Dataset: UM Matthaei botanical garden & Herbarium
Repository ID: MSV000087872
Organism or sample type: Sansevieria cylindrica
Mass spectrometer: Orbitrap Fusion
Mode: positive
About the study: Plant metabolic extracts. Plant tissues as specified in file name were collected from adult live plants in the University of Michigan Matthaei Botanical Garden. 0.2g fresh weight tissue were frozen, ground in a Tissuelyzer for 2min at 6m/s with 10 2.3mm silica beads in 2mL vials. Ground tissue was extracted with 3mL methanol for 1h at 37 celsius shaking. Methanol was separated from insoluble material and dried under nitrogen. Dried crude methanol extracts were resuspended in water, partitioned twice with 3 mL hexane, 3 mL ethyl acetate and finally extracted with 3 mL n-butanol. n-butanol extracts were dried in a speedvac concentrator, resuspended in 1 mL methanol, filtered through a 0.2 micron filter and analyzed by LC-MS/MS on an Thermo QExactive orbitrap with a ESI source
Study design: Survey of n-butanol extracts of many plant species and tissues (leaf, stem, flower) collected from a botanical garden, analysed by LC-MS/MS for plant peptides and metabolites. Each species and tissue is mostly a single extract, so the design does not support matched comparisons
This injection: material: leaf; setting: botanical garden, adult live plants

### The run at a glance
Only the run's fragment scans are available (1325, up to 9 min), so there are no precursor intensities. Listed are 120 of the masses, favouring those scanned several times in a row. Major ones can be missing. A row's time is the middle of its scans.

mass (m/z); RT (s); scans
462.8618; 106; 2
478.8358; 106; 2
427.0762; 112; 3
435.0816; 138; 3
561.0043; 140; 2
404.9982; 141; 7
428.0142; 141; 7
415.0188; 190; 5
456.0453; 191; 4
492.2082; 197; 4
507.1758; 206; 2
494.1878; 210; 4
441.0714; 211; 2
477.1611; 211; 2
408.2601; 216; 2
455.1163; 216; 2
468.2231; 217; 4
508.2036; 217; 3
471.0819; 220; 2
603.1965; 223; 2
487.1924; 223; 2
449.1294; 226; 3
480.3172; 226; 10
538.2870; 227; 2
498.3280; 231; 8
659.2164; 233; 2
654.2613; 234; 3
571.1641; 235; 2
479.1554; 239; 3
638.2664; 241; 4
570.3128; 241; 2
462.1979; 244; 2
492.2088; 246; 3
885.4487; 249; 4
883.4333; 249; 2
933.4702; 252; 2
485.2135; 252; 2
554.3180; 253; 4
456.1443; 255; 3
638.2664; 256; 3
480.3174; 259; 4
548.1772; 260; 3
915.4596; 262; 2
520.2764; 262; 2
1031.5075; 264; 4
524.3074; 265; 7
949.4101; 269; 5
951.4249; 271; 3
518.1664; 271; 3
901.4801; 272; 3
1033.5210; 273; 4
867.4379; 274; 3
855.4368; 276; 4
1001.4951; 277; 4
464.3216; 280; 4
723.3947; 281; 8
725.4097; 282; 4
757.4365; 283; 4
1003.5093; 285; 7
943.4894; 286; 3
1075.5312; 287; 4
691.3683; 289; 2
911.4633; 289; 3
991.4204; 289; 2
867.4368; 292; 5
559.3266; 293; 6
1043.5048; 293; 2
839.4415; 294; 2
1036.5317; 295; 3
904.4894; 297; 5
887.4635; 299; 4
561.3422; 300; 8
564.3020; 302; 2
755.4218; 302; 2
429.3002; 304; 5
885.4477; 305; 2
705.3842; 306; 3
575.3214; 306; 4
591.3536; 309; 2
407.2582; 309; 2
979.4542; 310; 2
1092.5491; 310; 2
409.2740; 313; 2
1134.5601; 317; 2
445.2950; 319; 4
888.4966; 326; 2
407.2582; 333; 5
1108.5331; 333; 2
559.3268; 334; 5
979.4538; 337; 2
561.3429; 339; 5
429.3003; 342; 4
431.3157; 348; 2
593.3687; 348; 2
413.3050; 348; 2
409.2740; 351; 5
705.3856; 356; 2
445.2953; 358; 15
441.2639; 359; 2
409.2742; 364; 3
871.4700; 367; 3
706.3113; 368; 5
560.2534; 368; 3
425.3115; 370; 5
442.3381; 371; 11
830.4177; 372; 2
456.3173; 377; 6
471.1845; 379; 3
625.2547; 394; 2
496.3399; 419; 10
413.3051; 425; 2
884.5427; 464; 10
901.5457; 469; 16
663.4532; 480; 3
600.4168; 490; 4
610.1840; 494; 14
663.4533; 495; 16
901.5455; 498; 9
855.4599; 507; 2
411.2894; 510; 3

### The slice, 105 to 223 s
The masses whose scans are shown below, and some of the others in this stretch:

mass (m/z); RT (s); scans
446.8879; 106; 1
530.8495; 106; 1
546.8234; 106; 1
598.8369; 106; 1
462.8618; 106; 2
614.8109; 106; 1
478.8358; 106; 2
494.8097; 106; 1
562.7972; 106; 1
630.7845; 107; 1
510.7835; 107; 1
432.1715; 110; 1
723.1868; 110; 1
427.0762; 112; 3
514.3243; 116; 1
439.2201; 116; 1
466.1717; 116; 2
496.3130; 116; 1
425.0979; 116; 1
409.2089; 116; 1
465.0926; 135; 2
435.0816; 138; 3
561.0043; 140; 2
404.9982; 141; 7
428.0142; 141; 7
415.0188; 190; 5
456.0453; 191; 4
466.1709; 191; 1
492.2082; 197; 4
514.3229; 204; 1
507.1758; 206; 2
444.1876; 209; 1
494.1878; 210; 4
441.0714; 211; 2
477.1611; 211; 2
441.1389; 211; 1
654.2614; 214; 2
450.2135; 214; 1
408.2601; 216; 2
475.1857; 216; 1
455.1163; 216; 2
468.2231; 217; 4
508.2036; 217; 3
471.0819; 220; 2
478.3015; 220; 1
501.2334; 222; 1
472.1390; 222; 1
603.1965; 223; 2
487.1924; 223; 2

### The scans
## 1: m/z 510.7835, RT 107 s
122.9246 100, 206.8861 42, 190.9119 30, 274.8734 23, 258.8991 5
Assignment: Reads as inorganic or metal-containing ion.

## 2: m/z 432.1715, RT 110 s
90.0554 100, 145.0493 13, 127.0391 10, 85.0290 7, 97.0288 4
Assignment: Formula candidates: C15H30NO13+, score 0.83. If C15H30NO13+: peaks explained: 145.0493 C6H9O4+, 127.0391 C6H7O3+, 85.0290 C4H5O2+. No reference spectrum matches.

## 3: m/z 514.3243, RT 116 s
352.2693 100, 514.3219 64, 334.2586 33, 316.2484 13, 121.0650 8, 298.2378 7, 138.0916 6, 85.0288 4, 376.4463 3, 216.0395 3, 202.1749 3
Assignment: Fragments with one fitting formula: 138.0916 C8H12NO+, 121.0650 C8H9O+. Formula: undetermined. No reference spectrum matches.

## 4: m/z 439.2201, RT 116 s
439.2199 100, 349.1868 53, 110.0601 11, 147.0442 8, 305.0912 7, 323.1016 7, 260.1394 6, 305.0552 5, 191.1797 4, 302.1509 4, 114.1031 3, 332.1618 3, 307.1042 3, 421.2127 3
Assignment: C20H31N4O7+; most likely C20H30N4O7 as [M+H]+. No structure assigned. This scan alone may not settle the call.
Structure candidates for C20H30N4O7 [M+H]+, most likely first:
  N=C(N)NCCCCNC(=O)C=Cc1ccc(OC2OC(CO)C(O)C(O)C2O)cc1 (in silico) (0.12)
  something else (0.88)

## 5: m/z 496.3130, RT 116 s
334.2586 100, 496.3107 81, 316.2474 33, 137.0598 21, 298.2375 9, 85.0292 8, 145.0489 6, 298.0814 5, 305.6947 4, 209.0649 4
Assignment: Fragment formulas: 334.2586 C17H36NO5+, 316.2474 C17H34NO4+, 137.0598 C8H9O2+. C23H46NO10+; most likely C23H45NO10 as [M+H]+. No structure assigned.

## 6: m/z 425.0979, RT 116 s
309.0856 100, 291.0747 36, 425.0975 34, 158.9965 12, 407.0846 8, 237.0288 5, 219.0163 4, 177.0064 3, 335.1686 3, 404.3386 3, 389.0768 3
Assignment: Reads as metal adduct ion.

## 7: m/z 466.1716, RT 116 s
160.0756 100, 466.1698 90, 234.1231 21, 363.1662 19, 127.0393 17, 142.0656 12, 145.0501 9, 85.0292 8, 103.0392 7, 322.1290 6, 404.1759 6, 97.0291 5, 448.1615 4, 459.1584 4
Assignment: Neutral losses: C12H20O10 to 142.0656. Fragment formulas: 160.0756 C10H10NO+, 145.0501 C6H9O4+, 142.0656 C10H8N+, 127.0393 C6H7O3+, 103.0392 C4H7O3+, 85.0292 C4H5O2+. C22H28NO10+; most likely C22H27NO10 as [M+H]+. No structure assigned.
Structure candidates for C22H27NO10 [M+H]+, most likely first:
  CC(O)(CC(=O)O)CC(=O)OCC1OC(OCc2ccc3ccccc3n2)C(O)C(O)C1O (in silico) (0.15)
  something else (0.85)

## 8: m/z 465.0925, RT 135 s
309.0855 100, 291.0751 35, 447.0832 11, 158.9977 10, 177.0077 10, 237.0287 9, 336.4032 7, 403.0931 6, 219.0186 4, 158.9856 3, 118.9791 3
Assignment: Neutral losses: H2O to 447.0832. Formula candidates: C15H21N4O11S+, score 0.12. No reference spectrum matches.

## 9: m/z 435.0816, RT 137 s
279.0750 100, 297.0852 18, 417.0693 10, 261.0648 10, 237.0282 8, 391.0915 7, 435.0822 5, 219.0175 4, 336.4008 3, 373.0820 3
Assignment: Formula candidates: C13H25O12P2+, score 0.46; C18H21NaO9P+, score 0.35; C14H19N4O10S+, score 0.16. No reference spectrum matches.

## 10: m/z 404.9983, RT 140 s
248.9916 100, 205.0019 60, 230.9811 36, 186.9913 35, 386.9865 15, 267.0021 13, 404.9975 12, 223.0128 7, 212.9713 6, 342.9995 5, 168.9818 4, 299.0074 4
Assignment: Formula candidates: C15H11NaO10P+, score 0.61; C16H11ClNaO9+, score 0.39. Top candidate: [M+Na]+ of C15H11O10P. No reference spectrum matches.

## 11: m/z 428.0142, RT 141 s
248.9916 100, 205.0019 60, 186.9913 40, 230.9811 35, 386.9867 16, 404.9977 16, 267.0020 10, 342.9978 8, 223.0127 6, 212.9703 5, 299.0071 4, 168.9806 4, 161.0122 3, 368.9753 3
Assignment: Formula: undetermined. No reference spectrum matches.

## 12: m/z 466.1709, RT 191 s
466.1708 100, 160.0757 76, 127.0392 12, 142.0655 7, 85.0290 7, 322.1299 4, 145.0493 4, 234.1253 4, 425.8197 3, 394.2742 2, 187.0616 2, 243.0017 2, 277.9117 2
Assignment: C22H28NO10+; most likely C22H27NO10 as [M+H]+. No structure assigned.
Structure candidates for C22H27NO10 [M+H]+, most likely first:
  CC(O)(CC(=O)O)CC(=O)OCC1OC(OCc2ccc3ccccc3n2)C(O)C(O)C1O (in silico) (0.15)
  something else (0.85)

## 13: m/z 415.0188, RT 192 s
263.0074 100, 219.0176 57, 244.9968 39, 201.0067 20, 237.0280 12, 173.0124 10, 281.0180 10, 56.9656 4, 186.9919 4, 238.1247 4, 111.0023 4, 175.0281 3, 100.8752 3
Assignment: Formula candidates: C17H13NaO9P+, score 0.54; C13H11N4O10S+, score 0.21. Top candidate: [M+Na]+ of C17H13O9P. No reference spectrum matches.

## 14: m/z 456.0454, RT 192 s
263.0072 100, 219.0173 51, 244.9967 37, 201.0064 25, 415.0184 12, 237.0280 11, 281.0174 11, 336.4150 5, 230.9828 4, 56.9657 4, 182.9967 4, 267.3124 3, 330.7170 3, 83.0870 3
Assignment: Formula candidates: C20H16ClNNaO8+, score 0.29. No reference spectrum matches.

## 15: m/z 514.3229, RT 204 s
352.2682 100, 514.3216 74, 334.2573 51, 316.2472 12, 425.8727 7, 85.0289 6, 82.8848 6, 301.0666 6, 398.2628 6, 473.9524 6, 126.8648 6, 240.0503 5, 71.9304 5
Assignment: The ion is C23H48NO11+. This ion alone may not settle the call.

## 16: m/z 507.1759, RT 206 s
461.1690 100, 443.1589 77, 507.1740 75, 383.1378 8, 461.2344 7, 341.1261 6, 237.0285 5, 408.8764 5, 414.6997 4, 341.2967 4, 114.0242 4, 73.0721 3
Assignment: Neutral losses: CH2O2 to 461.1690, CH2O2 + H2O to 443.1589. Formula candidates: C27H27N2O8+, score 0.77. Top candidate: [M+H]+ of C27H26N2O8. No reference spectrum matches.

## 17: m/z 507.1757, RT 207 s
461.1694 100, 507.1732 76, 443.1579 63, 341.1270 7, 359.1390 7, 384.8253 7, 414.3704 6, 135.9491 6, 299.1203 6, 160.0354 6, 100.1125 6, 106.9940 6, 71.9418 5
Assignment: Neutral losses: CH2O2 to 461.1694. Fragments with one fitting formula: 100.1125 C6H14N+. Formula: undetermined. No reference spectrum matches.

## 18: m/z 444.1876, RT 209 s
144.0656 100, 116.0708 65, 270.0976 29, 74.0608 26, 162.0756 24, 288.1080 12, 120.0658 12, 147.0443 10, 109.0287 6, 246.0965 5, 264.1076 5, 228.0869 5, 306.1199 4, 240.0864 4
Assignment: Fragments with one fitting formula: 144.0656 C6H10NO3+, 120.0658 C4H10NO3+, 116.0708 C5H10NO2+, 109.0287 C6H5O2+, 74.0608 C3H8NO+. Formula candidates: C20H30NO10+, score 0.53. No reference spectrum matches.

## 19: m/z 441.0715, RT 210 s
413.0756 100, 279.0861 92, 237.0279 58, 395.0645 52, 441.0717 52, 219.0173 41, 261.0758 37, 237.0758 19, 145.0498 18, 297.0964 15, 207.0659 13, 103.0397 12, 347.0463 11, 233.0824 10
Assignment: Neutral losses: CO to 413.0756. Fragments with one fitting formula: 103.0397 C4H7O3+. Formula candidates: C16H17N4O9S+, score 0.24. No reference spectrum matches.

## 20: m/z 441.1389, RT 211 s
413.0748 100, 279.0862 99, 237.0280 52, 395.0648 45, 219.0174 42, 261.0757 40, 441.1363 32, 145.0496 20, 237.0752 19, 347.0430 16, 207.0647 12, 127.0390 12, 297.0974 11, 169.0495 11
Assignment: Neutral losses: C6H10O5 to 279.0862, C6H12O6 to 261.0757. Best ion formula, uncertain: C20H25O11+.

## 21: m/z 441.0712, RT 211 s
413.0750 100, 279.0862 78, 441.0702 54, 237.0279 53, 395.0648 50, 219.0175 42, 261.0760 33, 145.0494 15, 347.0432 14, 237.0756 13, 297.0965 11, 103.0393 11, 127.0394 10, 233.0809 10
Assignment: Neutral losses: CH2O2 to 395.0648. Fragments with one fitting formula: 127.0394 C6H7O3+, 103.0393 C4H7O3+. Formula candidates: C16H17N4O9S+, score 0.30; C15H23O11P2+, score 0.28; C21H19ClNaO7+, score 0.11. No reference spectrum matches.

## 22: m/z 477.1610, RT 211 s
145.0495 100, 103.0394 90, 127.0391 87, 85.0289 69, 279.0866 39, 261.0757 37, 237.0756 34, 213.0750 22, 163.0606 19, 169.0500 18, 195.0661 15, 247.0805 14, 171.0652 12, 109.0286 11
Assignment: C20H29O13+; most likely C20H28O13 as [M+H]+. No structure assigned. Class: Saccharolipids.

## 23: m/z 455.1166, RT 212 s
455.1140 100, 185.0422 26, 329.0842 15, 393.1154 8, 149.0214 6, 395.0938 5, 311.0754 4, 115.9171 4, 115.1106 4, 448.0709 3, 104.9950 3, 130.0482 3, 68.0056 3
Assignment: [M+Na]+ of C18H24O12; probably Licoagroside B, Cc1occc(=O)c1OC1OC(COC(=O)CC(C)(O)CC(=O)O)C(O)C(O)C1O or a near isomer. Class: Saccharolipids. This scan alone may not settle the call.

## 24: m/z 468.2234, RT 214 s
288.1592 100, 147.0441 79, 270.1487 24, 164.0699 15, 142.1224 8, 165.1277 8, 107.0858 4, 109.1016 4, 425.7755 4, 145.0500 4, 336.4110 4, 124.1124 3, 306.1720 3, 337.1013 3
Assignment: Neutral losses: C6H12O6 to 288.1592. Assigned product ions: 288.1592 C17H22NO3+, 147.0441 C9H7O2+. Best ion formula, uncertain: C23H34NO9+.

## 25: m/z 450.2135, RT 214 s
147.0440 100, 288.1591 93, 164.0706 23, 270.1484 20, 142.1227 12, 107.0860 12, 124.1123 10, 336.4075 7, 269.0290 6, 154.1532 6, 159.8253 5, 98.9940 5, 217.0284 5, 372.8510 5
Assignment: C23H32NO8+; most likely C23H31NO8 as [M+H]+. No structure assigned.

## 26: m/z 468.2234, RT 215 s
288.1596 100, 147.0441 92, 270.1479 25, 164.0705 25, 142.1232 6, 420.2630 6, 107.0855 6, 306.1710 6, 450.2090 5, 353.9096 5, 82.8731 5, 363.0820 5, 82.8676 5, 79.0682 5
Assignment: Neutral losses: C6H12O6 to 288.1596. Best ion formula, uncertain: C23H34NO9+.

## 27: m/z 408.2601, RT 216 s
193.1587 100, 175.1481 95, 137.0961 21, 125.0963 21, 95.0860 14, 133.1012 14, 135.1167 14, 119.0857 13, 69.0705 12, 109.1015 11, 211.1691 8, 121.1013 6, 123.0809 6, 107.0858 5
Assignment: Assigned product ions: 193.1587 C13H21O+, 175.1481 C13H19+, 137.0961 C9H13O+. C19H38NO8+; most likely C19H34O8 as [M+NH4]+. No structure assigned.

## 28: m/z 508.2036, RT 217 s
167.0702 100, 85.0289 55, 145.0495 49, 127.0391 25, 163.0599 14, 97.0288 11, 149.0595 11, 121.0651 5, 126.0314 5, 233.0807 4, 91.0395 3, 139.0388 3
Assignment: Fragments: 167.0702 C9H11O3+, 163.0599 C6H11O5+, 145.0495 C6H9O4+, 127.0391 C6H7O3+, 97.0288 C5H5O2+, 85.0289 C4H5O2+. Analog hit: Orcinol gentiobioside | Cc1cc(O)cc(OC2OC(COC3OC(CO)C(O)C(O)C3O)C(O)C(O)C2O)c1 | [M+NH4]+ | delta +42.0106 | +C2H2O. Formula C21H30O13, [M+NH4]+. The formula is firmer than the structure.

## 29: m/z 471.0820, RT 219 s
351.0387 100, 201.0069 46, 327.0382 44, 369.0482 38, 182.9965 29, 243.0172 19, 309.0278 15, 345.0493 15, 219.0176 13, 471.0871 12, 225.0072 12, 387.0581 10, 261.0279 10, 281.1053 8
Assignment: Neutral losses: C6H10O5 to 309.0278. Formula candidates: C16H23O14S+, score 0.45. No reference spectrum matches.

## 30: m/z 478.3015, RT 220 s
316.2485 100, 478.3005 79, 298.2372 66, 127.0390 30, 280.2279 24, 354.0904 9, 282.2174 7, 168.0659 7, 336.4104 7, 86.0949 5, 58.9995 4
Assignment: Neutral losses: C6H10O5 to 316.2485, C6H12O6 to 298.2372. Assigned ions: 316.2485 C17H34NO4+, 298.2372 C17H32NO3+, 280.2279 C17H30NO2+, 168.0659 C8H10NO3+, 127.0390 C6H7O3+. Best ion formula, uncertain: C23H44NO9+.

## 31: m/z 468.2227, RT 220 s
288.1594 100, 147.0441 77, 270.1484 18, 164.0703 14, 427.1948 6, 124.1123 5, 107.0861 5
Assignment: Neutral losses: C6H12O6 to 288.1594. Best ion formula, uncertain: C23H34NO9+.

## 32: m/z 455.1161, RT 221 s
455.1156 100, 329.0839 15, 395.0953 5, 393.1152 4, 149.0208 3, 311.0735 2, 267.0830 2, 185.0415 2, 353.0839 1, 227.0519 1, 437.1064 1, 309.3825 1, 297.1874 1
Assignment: Neutral losses: C2H4O2 (acetic acid) to 395.0953. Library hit: Licoagroside B; C18H24O12; [M+Na]+; CC(O)(CC(=O)O)CC(=O)OCC1OC(Oc2c(C)occc2=O)C(O)C(O)C1O. Isomers are not excluded. Compound class: Lipids and lipid-like molecules > Saccharolipids.

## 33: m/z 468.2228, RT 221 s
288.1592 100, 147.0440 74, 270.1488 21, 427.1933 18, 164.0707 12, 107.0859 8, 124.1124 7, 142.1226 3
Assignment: Neutral losses: C6H12O6 to 288.1592. Fragments: 288.1592 C17H22NO3+, 270.1488 C17H20NO2+, 147.0440 C9H7O2+. Best ion formula, uncertain: C23H34NO9+.

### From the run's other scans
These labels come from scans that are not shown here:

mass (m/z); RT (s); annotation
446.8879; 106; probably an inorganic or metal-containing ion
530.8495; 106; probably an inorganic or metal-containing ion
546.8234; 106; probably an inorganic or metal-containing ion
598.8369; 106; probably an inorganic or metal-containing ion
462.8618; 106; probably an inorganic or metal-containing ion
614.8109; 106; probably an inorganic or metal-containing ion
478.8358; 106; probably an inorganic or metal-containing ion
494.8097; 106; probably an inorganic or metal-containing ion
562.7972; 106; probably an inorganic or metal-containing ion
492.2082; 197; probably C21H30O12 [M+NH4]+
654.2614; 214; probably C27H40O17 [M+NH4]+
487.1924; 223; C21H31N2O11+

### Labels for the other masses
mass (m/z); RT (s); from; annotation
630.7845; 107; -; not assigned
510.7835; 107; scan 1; probably an inorganic or metal-containing ion
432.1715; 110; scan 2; not assigned
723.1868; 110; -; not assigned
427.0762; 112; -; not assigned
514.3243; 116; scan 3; not assigned
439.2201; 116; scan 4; probably C20H30N4O7 [M+H]+
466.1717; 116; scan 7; probably C22H27NO10 [M+H]+
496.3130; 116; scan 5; probably C23H45NO10 [M+H]+
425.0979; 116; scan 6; probably a metal adduct ion
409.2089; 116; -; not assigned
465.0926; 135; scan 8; not assigned
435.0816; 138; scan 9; not assigned
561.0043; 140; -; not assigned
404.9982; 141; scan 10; not assigned
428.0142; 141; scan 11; not assigned
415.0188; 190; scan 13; not assigned
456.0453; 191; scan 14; not assigned
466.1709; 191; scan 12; probably C22H27NO10 [M+H]+
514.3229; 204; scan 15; probably C23H48NO11+
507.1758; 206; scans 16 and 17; not assigned
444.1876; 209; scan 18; not assigned
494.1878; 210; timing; probably [M+NH4]+ of the molecule that gives 477.1611 (C20H28O13)
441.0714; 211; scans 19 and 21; not assigned
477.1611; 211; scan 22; probably C20H28O13 [M+H]+
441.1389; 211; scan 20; tentatively C20H25O11+
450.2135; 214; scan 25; probably C23H31NO8 [M+H]+
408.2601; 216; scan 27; probably C19H34O8 [M+NH4]+
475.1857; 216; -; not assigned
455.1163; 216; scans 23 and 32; likely Licoagroside B or an isomer, C18H24O12 [M+Na]+
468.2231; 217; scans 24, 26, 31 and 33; tentatively C23H34NO9+
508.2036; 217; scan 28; probably C21H30O13 [M+NH4]+
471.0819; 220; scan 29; not assigned
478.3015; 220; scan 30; tentatively C23H44NO9+
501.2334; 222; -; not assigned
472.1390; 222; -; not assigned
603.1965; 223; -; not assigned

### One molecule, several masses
- At 211 s, 2 masses probably come from one molecule, C20H28O13: 477.1611 [M+H]+ and 494.1878 [M+NH4]+.